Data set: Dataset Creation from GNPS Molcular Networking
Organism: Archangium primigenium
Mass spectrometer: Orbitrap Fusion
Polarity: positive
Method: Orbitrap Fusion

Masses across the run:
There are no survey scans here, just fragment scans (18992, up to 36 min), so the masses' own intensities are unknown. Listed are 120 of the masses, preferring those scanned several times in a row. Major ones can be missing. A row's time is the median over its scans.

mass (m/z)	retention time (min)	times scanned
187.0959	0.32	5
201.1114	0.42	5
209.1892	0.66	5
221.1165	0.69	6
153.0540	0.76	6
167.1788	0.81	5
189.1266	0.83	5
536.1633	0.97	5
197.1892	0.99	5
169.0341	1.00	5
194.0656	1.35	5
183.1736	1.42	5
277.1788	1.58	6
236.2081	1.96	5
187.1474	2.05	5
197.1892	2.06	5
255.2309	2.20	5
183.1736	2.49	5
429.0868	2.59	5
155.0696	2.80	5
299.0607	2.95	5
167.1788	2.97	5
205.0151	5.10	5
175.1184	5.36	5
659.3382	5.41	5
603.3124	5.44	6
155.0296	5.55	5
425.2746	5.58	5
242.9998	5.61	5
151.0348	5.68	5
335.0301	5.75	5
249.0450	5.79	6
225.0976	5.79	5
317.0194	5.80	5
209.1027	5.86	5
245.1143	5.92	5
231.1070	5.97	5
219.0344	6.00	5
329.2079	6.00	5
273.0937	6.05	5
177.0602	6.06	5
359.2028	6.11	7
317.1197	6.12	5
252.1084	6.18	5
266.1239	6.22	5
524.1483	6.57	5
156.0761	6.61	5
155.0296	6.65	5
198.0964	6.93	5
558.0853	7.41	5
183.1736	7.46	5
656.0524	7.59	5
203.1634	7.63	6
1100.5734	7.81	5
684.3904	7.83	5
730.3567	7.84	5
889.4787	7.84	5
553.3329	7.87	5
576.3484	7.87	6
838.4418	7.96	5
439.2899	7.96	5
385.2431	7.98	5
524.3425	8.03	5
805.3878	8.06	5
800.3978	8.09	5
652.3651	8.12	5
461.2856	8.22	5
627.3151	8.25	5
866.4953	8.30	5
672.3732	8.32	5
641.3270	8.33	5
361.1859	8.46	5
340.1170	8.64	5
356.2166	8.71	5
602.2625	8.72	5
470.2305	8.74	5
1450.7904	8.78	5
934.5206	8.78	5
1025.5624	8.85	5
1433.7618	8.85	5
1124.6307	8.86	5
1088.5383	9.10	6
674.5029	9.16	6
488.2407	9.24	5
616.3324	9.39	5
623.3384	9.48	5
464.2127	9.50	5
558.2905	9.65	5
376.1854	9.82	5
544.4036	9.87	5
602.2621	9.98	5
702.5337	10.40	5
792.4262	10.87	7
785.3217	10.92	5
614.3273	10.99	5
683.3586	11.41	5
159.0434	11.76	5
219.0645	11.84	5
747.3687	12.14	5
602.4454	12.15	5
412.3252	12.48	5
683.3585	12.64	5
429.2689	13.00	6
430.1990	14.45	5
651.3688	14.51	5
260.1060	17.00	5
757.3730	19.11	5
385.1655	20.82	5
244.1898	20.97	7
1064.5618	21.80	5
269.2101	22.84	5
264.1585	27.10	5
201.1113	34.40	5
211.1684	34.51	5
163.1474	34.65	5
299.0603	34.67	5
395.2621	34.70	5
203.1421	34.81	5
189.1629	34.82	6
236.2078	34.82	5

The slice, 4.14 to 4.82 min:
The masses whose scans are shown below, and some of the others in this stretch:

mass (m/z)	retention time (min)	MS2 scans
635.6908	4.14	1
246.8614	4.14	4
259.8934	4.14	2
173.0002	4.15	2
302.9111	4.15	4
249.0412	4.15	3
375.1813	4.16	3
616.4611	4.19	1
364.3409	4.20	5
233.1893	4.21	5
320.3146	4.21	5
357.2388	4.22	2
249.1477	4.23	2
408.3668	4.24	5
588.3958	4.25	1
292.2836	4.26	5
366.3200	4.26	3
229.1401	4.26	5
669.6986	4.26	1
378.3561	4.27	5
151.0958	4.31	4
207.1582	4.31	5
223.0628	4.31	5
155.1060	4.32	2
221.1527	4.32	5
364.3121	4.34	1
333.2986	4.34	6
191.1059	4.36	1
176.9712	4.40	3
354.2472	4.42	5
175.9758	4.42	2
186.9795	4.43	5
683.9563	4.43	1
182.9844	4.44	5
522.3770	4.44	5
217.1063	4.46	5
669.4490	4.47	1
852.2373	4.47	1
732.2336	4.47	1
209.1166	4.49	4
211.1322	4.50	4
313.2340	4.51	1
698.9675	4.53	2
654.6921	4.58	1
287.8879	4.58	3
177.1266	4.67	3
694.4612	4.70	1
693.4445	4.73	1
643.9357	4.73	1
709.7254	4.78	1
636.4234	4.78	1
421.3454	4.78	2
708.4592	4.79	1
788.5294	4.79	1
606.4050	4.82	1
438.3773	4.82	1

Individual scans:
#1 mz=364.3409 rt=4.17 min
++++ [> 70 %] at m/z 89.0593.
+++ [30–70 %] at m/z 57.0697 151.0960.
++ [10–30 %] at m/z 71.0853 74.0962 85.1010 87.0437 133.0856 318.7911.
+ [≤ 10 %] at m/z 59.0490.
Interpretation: Fragment formulas: 151.0960 C6H15O4+, 71.0853 C5H11+, 57.0697 C4H9+. Tentatively 2-[2-(2-tetradecoxyethoxy)ethoxy]ethanol, CCCCCCCCCCCCCCOCCOCCOCCO or a related isomer (C20H42O4, [M+NH4]+).
Possible structures for C20H42O4 [M+NH4]+ (probability):
- 0.44 2-[2-(2-tetradecoxyethoxy)ethoxy]ethanol, CCCCCCCCCCCCCCOCCOCCOCCO
- 0.56 none of these

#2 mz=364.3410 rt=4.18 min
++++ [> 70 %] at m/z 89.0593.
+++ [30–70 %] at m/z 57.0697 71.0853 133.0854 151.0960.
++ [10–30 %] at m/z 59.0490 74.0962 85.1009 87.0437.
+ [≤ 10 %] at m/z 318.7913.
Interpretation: Fragment formulas: 151.0960 C6H15O4+, 71.0853 C5H11+, 57.0697 C4H9+. Tentatively 2-[2-(2-tetradecoxyethoxy)ethoxy]ethanol, CCCCCCCCCCCCCCOCCOCCOCCO or a related isomer (C20H42O4, [M+NH4]+).
Possible structures for C20H42O4 [M+NH4]+ (probability):
- 0.36 2-[2-(2-tetradecoxyethoxy)ethoxy]ethanol, CCCCCCCCCCCCCCOCCOCCOCCO
- 0.64 none of these

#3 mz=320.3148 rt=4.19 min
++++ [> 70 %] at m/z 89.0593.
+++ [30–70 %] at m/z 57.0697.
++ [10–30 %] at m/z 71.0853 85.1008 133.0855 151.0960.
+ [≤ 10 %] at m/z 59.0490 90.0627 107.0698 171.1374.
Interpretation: Fragments: 171.1374 C10H19O2+, 107.0698 C4H11O3+, 85.1008 C6H13+, 71.0853 C5H11+, 59.0490 C3H7O+, 57.0697 C4H9+. Best ion formula, uncertain: C18H42NO3+.
Possible structures for C18H38O3 [M+NH4]+ (probability):
- 0.23 2-(2-tetradecoxyethoxy)ethanol, CCCCCCCCCCCCCCOCCOCCO
- 0.77 none of these

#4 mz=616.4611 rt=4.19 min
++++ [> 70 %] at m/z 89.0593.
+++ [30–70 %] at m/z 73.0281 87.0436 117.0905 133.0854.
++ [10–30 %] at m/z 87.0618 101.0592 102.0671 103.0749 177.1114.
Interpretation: Ion C30H66NO11+, likely [M+NH4]+ of C30H62O11; structure open.

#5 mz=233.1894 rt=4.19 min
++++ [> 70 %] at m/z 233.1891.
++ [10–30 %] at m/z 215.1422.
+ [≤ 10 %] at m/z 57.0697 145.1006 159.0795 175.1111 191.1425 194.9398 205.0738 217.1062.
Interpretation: Losses from the precursor: C3H6 to 191.1425. Best ion formula, uncertain: C16H25O+. The call may need more than this one scan.

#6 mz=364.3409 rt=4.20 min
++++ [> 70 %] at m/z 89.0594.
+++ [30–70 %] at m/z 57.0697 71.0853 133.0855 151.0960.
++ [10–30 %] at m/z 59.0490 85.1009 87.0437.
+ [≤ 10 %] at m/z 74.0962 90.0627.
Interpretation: Peaks explained: 151.0960 C6H15O4+, 87.0437 C4H7O2+, 71.0853 C5H11+, 57.0697 C4H9+. Tentatively 2-[2-(2-tetradecoxyethoxy)ethoxy]ethanol, CCCCCCCCCCCCCCOCCOCCOCCO or a related isomer (C20H42O4, [M+NH4]+). Class: Organooxygen compounds.
Possible structures for C20H42O4 [M+NH4]+ (probability):
- 0.36 2-[2-(2-tetradecoxyethoxy)ethoxy]ethanol, CCCCCCCCCCCCCCOCCOCCOCCO
- 0.64 none of these

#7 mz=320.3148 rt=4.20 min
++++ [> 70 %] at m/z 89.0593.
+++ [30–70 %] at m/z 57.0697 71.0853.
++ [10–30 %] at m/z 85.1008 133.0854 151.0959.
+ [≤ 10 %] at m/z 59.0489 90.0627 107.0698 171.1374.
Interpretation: Assigned product ions: 85.1008 C6H13+, 71.0853 C5H11+, 57.0697 C4H9+. Best ion formula, uncertain: C18H42NO3+.
Possible structures for C18H38O3 [M+NH4]+ (probability):
- 0.23 2-(2-tetradecoxyethoxy)ethanol, CCCCCCCCCCCCCCOCCOCCO
- 0.77 none of these

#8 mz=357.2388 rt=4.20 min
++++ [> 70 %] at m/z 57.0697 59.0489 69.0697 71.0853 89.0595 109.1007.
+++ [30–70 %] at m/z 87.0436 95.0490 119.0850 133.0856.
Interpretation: Tentatively Triethylene Glycol Monododecyl Ether, CCCCCCCCCCCCOCCOCCOCCO or a related isomer (C18H38O4, [M+K]+). This ion alone may not settle the call.

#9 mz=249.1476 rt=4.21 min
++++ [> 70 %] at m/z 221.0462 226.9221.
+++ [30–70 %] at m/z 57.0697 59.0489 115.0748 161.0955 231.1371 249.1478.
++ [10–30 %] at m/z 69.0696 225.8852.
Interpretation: Losses from the precursor: H2O to 231.1371. Peaks explained: 231.1371 C15H19O2+, 161.0955 C11H13O+, 115.0748 C6H11O2+, 59.0489 C3H7O+. Ion C15H21O3+, likely [M+H]+ of C15H20O3; structure open.

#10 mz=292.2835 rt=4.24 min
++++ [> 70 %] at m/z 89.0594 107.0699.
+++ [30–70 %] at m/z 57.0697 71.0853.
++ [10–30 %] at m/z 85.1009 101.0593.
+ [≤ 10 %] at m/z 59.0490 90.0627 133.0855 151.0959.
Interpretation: Fragments: 107.0699 C4H11O3+, 101.0593 C5H9O2+, 85.1009 C6H13+, 71.0853 C5H11+, 59.0490 C3H7O+, 57.0697 C4H9+. Ion C16H38NO3+, likely [M+NH4]+ of C16H34O3; structure open. Class: Organooxygen compounds.
Possible structures for C16H34O3 [M+NH4]+ (probability):
- 0.34 2-(2-dodecoxyethoxy)ethanol, CCCCCCCCCCCCOCCOCCO
- 0.66 none of these

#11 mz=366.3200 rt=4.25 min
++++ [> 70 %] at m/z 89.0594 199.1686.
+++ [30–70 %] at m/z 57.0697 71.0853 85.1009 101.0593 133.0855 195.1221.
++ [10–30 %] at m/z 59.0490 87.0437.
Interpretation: Fragment formulas: 199.1686 C12H23O2+, 195.1221 C8H19O5+, 101.0593 C5H9O2+, 57.0697 C4H9+. Tentatively 2-[2-[2-(2-undecoxyethoxy)ethoxy]ethoxy]ethanol, CCCCCCCCCCCOCCOCCOCCOCCO or a related isomer (C19H40O5, [M+NH4]+).
Possible structures for C19H40O5 [M+NH4]+ (probability):
- 0.16 2-[2-[2-(2-undecoxyethoxy)ethoxy]ethoxy]ethanol, CCCCCCCCCCCOCCOCCOCCOCCO
- 0.84 none of these

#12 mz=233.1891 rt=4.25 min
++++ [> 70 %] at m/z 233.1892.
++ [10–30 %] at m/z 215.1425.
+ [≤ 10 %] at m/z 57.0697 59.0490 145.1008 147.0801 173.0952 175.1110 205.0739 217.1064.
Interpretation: Best ion formula, uncertain: C16H25O+. Possibly formed in the source.

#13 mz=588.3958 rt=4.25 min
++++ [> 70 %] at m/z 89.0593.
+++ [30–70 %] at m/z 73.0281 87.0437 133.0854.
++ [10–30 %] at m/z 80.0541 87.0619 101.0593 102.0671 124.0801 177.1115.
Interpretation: By mass alone: 133.0854 C6H13O3+, 101.0593 C5H9O2+, 89.0593 C4H9O2+, 87.0437 C4H7O2+, 73.0281 C3H5O2+. Formula: undetermined. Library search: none.

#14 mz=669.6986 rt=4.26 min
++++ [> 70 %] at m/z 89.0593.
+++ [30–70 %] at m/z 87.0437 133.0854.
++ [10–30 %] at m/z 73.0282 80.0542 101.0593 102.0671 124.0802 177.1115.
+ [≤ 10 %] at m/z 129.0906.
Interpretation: By mass alone: 133.0854 C6H13O3+, 101.0593 C5H9O2+, 89.0593 C4H9O2+, 87.0437 C4H7O2+, 73.0282 C3H5O2+. Formula: undetermined. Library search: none.

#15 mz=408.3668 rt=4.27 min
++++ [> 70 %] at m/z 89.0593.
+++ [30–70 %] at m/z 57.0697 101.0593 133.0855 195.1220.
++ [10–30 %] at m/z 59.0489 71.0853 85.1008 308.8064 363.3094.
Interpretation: Losses from the precursor: C2H7N to 363.3094. Assigned ions: 195.1220 C8H19O5+, 101.0593 C5H9O2+, 71.0853 C5H11+, 57.0697 C4H9+. Ion C22H50NO5+, likely [M+NH4]+ of C22H46O5; structure open.
Possible structures for C22H46O5 [M+NH4]+ (probability):
- 0.46 2-[2-[2-(2-tetradecoxyethoxy)ethoxy]ethoxy]ethanol, CCCCCCCCCCCCCCOCCOCCOCCOCCO
- 0.54 none of these

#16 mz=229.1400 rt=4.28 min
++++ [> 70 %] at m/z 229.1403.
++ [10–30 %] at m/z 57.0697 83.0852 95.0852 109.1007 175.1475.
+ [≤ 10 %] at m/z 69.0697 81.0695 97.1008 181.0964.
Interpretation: Ion C10H22NaO4+, likely [M+Na]+ of C10H22O4; structure open. Class: Organooxygen compounds. This ion alone may not settle the call.

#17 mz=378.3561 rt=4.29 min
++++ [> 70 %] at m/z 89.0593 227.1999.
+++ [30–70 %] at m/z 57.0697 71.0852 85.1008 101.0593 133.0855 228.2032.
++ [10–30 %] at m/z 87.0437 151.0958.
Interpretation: Assigned product ions: 71.0852 C5H11+, 57.0697 C4H9+. Tentatively 2-[2-(2-pentadecoxyethoxy)ethoxy]ethanol, CCCCCCCCCCCCCCCOCCOCCOCCO or a related isomer (C21H44O4, [M+NH4]+).
Possible structures for C21H44O4 [M+NH4]+ (probability):
- 0.34 2-[2-(2-pentadecoxyethoxy)ethoxy]ethanol, CCCCCCCCCCCCCCCOCCOCCOCCO
- 0.66 none of these

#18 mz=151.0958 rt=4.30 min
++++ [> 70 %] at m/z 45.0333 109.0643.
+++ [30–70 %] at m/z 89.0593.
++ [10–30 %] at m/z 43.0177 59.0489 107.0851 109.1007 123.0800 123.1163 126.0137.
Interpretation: Assigned ions: 89.0593 C4H9O2+, 59.0489 C3H7O+, 45.0333 C2H5O+, 43.0177 C2H3O+. Ion C6H15O4+, likely [M+H]+ of C6H14O4; structure open.
Possible structures for C6H14O4 [M+H]+ (probability):
- 0.29 Triethylene glycol, OCCOCCOCCO
- 0.71 none of these

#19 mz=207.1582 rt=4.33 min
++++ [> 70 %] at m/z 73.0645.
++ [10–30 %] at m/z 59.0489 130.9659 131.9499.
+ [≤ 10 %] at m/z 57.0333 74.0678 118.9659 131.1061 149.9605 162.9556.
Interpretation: Assigned ions: 73.0645 C4H9O+, 59.0489 C3H7O+, 57.0333 C3H5O+. Ion C10H23O4+, likely [M+H]+ of C10H22O4; structure open. Class: Organooxygen compounds.
Possible structures for C10H22O4 [M+H]+ (probability):
- 0.37 COCC(C)OCC(C)OCC(C)O
- 0.07 2-[2-(2-methoxypropoxy)propoxy]propan-1-ol, COC(C)COC(C)COC(C)CO
- 0.05 1-[2-(2-methoxypropoxy)propoxy]propan-2-ol, COC(C)COC(C)COCC(C)O
- 0.51 none of these

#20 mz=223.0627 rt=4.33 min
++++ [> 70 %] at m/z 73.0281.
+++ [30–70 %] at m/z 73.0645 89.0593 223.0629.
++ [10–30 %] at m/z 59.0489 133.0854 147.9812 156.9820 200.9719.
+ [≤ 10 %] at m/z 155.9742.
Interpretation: By mass alone: 133.0854 C6H13O3+, 89.0593 C4H9O2+, 73.0645 C4H9O+, 73.0281 C3H5O2+, 59.0489 C3H7O+. Formula: undetermined. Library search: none.

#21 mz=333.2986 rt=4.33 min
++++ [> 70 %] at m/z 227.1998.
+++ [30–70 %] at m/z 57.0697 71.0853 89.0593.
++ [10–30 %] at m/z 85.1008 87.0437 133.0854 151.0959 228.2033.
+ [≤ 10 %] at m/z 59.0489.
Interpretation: Assigned ions: 151.0959 C6H15O4+, 87.0437 C4H7O2+, 85.1008 C6H13+, 71.0853 C5H11+, 59.0489 C3H7O+, 57.0697 C4H9+. Composition C19H41O4+; not identified further. Class: Organooxygen compounds.

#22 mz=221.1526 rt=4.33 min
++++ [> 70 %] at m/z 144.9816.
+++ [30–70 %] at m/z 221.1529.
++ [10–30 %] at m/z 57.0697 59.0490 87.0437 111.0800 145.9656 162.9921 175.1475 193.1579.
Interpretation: Losses from the precursor: CO to 193.1579, CH2O2 to 175.1475. Assigned product ions: 193.1579 C13H21O+, 175.1475 C13H19+, 111.0800 C7H11O+, 87.0437 C4H7O2+, 59.0490 C3H7O+, 57.0697 C4H9+. Ion C14H21O2+, likely [M+H]+ of C14H20O2; structure open.

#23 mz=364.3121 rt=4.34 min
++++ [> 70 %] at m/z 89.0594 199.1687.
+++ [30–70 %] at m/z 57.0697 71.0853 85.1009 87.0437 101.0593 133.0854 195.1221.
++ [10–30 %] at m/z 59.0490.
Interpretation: Best ion formula, uncertain: C20H43O5+. What was isolated is the M+1 isotope of that ion.

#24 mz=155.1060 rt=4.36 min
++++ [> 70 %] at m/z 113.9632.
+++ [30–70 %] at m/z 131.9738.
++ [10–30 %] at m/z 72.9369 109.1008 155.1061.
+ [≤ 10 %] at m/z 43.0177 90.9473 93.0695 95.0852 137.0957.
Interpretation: Losses from the precursor: CH2O2 to 109.1008. Fragment formulas: 137.0957 C9H13O+, 109.1008 C8H13+, 95.0852 C7H11+, 93.0695 C7H9+. Ion C9H15O2+, likely [M+H]+ of C9H14O2; structure open. Much of the strong signal is not assigned to this ion.

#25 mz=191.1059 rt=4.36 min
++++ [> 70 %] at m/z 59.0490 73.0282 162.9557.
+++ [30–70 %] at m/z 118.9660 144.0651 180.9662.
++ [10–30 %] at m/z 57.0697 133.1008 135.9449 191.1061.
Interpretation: Fragment formulas: 73.0282 C3H5O2+, 59.0490 C3H7O+. Composition C12H15O2+; not identified further.

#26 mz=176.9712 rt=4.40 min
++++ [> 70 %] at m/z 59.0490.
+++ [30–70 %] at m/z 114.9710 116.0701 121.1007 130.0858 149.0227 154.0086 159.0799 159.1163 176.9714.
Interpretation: Formula: undetermined. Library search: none.

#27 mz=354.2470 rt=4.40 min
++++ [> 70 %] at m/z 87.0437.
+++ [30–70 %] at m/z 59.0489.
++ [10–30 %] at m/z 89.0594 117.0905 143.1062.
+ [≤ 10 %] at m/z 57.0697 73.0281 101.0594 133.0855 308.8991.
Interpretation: Assigned product ions: 89.0594 C4H9O2+, 87.0437 C4H7O2+, 59.0489 C3H7O+. Best ion formula, uncertain: C16H36NO7+.

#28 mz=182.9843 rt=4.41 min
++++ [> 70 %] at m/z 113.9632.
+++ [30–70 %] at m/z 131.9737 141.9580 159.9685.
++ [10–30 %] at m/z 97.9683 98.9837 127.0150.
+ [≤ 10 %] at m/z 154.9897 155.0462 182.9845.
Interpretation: Reads as iron adduct ion (FeC5H7N2O2+).

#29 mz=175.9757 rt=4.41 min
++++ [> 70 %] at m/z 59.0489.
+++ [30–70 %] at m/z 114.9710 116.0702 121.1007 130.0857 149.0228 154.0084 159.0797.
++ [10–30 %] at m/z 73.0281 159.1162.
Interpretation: Formula: undetermined. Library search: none.

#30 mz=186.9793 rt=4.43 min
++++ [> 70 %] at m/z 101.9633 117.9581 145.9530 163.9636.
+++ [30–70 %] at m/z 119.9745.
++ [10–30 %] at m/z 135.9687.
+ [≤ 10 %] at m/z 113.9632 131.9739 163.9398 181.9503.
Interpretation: Reads as inorganic or metal-containing ion.

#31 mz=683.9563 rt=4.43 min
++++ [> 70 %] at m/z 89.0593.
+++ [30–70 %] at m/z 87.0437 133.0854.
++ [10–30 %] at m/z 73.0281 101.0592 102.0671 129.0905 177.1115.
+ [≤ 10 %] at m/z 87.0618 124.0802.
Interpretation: By mass alone: 133.0854 C6H13O3+, 101.0592 C5H9O2+, 89.0593 C4H9O2+, 87.0437 C4H7O2+, 73.0281 C3H5O2+. Formula: undetermined. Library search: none.

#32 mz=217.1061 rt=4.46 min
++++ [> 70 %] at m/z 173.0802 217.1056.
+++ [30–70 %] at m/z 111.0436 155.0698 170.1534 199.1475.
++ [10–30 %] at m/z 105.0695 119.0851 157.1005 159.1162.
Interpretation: Peaks explained: 173.0802 C8H13O4+, 155.0698 C8H11O3+, 119.0851 C9H11+, 111.0436 C6H7O2+, 105.0695 C8H9+. Tentatively Lactone G (AA-DEG), O=C1CCCCC(=O)OCCOCCO1 or a related isomer (C10H16O5, [M+H]+).
Possible structures for C10H16O5 [M+H]+ (probability):
- 0.25 Lactone G (AA-DEG), O=C1CCCCC(=O)OCCOCCO1
- 0.75 none of these

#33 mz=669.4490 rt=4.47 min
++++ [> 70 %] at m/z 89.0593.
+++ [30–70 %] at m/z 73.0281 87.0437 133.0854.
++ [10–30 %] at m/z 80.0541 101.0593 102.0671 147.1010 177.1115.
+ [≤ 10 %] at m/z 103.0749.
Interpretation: By mass alone: 133.0854 C6H13O3+, 101.0593 C5H9O2+, 89.0593 C4H9O2+, 87.0437 C4H7O2+, 73.0281 C3H5O2+. Formula: undetermined. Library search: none.

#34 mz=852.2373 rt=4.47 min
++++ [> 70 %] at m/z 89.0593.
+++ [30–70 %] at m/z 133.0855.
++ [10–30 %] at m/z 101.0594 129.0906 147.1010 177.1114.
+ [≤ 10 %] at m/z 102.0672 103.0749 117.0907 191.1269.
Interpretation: By mass alone: 147.1010 C7H15O3+, 133.0855 C6H13O3+, 129.0906 C7H13O2+, 101.0594 C5H9O2+, 89.0593 C4H9O2+. Formula: undetermined. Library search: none.

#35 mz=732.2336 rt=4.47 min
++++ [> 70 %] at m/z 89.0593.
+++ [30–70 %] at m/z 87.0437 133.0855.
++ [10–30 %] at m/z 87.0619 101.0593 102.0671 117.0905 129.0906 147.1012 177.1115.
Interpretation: By mass alone: 147.1012 C7H15O3+, 133.0855 C6H13O3+, 101.0593 C5H9O2+, 89.0593 C4H9O2+, 87.0437 C4H7O2+. Candidate ion formulas, none certain: C31H42NO19+ 0.12. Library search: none.

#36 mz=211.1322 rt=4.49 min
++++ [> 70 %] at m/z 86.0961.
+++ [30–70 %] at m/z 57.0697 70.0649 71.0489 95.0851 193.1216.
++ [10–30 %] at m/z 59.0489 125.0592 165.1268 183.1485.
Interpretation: Losses from the precursor: H2O to 193.1216, CH2O2 to 165.1268. By mass alone: 125.0592 C7H9O2+, 95.0851 C7H11+, 86.0961 C5H12N+, 71.0489 C4H7O+, 57.0697 C4H9+. Formula: undetermined. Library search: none.

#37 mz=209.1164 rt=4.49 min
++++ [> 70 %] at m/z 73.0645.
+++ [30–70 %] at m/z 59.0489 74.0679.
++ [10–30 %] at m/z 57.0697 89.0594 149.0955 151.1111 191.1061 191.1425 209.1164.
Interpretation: Losses from the precursor: H2O to 191.1061, C2H4O2 to 149.0955. Fragment formulas: 191.1061 C12H15O2+, 151.1111 C10H15O+, 149.0955 C10H13O+, 73.0645 C4H9O+, 59.0489 C3H7O+, 57.0697 C4H9+. Ion C12H17O3+, likely [M+H]+ of C12H16O3; structure open.

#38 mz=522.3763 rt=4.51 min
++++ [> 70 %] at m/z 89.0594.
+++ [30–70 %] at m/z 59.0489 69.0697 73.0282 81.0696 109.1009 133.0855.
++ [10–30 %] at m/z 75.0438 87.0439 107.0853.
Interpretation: Best ion formula, uncertain: C30H52NO6+. The call may need more than this one scan.

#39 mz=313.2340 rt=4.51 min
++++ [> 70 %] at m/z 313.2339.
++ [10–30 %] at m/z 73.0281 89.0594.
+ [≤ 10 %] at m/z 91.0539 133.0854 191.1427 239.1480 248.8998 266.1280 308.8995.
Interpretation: Tentatively 2-[2-(2-decoxyethoxy)ethoxy]ethanol, CCCCCCCCCCOCCOCCOCCO or a related isomer (C16H34O4, [M+Na]+). Class: Organooxygen compounds. This ion alone may not settle the call.

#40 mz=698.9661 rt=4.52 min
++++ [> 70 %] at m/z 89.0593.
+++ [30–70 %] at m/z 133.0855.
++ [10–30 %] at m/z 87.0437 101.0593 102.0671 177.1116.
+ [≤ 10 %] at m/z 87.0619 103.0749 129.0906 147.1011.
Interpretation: By mass alone: 147.1011 C7H15O3+, 133.0855 C6H13O3+, 101.0593 C5H9O2+, 89.0593 C4H9O2+, 87.0437 C4H7O2+. Formula: undetermined. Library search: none.

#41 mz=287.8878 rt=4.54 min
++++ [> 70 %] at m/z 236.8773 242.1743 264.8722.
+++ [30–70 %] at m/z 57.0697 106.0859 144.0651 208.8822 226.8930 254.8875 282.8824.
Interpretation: By mass alone: 57.0697 C4H9+. Formula: undetermined. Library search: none.

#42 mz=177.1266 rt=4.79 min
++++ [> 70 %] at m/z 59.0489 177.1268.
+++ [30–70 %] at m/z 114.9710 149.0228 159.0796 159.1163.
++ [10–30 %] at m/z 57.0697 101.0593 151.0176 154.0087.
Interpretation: Losses from the precursor: H2O to 159.1163. Fragments: 159.1163 C12H15+, 59.0489 C3H7O+, 57.0697 C4H9+. Ion C12H17O+, likely [M+H]+ of C12H16O; structure open.

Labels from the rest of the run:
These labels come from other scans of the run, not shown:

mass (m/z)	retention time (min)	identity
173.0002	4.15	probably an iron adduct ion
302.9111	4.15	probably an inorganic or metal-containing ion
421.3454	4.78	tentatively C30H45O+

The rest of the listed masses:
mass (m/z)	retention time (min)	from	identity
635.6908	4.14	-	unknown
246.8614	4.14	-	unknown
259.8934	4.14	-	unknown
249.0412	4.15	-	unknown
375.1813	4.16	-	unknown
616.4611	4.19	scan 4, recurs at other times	probably C30H62O11 [M+NH4]+ (perhaps background, or a peak's tail)
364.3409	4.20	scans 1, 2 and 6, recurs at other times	tentatively 2-[2-(2-tetradecoxyethoxy)ethoxy]ethanol or an isomer, C20H42O4 [M+NH4]+, usually a lab contaminant (perhaps background, or a peak's tail)
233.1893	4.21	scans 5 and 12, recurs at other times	tentatively C16H25O+ (perhaps background, or a peak's tail)
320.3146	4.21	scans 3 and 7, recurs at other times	tentatively C18H42NO3+ (perhaps background, or a peak's tail)
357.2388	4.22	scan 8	tentatively Triethylene Glycol Monododecyl Ether or an isomer, C18H38O4 [M+K]+, usually a lab contaminant
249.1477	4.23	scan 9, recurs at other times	probably C15H20O3 [M+H]+ (perhaps background, or a peak's tail)
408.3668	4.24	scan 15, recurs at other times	probably C22H46O5 [M+NH4]+ (perhaps background, or a peak's tail)
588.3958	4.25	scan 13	unknown
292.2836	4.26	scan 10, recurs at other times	probably C16H34O3 [M+NH4]+ (perhaps background, or a peak's tail)
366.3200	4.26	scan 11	tentatively 2-[2-[2-(2-undecoxyethoxy)ethoxy]ethoxy]ethanol or an isomer, C19H40O5 [M+NH4]+, usually a lab contaminant
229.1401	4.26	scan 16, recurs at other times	probably C10H22O4 [M+Na]+ (perhaps background, or a peak's tail)
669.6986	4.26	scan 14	unknown
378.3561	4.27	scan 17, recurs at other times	tentatively 2-[2-(2-pentadecoxyethoxy)ethoxy]ethanol or an isomer, C21H44O4 [M+NH4]+, usually a lab contaminant (perhaps background, or a peak's tail)
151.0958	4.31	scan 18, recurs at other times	probably C6H14O4 [M+H]+ (perhaps background, or a peak's tail)
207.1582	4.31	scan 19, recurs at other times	probably C10H22O4 [M+H]+ (perhaps background, or a peak's tail)
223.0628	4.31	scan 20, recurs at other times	unknown (perhaps background, or a peak's tail)
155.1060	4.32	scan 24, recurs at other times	probably C9H14O2 [M+H]+ (the spectrum may be mixed) (perhaps background, or a peak's tail)
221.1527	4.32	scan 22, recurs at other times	probably C14H20O2 [M+H]+ (perhaps background, or a peak's tail)
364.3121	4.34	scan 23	perhaps an isotope peak of C20H43O5+
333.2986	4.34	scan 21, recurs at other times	C19H41O4+ (perhaps background, or a peak's tail)
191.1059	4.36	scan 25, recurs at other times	probably C12H15O2+ (perhaps background, or a peak's tail)
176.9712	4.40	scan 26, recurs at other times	unknown (perhaps background, or a peak's tail)
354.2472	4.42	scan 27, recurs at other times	tentatively C16H36NO7+ (perhaps background, or a peak's tail)
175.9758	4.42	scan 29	unknown
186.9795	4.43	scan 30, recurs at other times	probably an inorganic or metal-containing ion (perhaps background, or a peak's tail)
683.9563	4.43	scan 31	unknown
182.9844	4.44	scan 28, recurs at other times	probably an iron adduct ion (perhaps background, or a peak's tail)
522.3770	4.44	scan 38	tentatively C30H52NO6+
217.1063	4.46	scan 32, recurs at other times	tentatively Lactone G (AA-DEG) or an isomer, C10H16O5 [M+H]+, usually a lab contaminant (perhaps background, or a peak's tail)
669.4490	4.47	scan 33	unknown
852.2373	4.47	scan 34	unknown
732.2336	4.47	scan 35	unknown
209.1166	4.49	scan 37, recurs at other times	probably C12H16O3 [M+H]+ (perhaps background, or a peak's tail)
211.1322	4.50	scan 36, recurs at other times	unknown (perhaps background, or a peak's tail)
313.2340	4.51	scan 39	tentatively 2-[2-(2-decoxyethoxy)ethoxy]ethanol or an isomer, C16H34O4 [M+Na]+, usually a lab contaminant
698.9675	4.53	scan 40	unknown
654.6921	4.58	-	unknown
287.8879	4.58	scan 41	unknown
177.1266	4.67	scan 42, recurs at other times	probably C12H16O [M+H]+ (perhaps background, or a peak's tail)
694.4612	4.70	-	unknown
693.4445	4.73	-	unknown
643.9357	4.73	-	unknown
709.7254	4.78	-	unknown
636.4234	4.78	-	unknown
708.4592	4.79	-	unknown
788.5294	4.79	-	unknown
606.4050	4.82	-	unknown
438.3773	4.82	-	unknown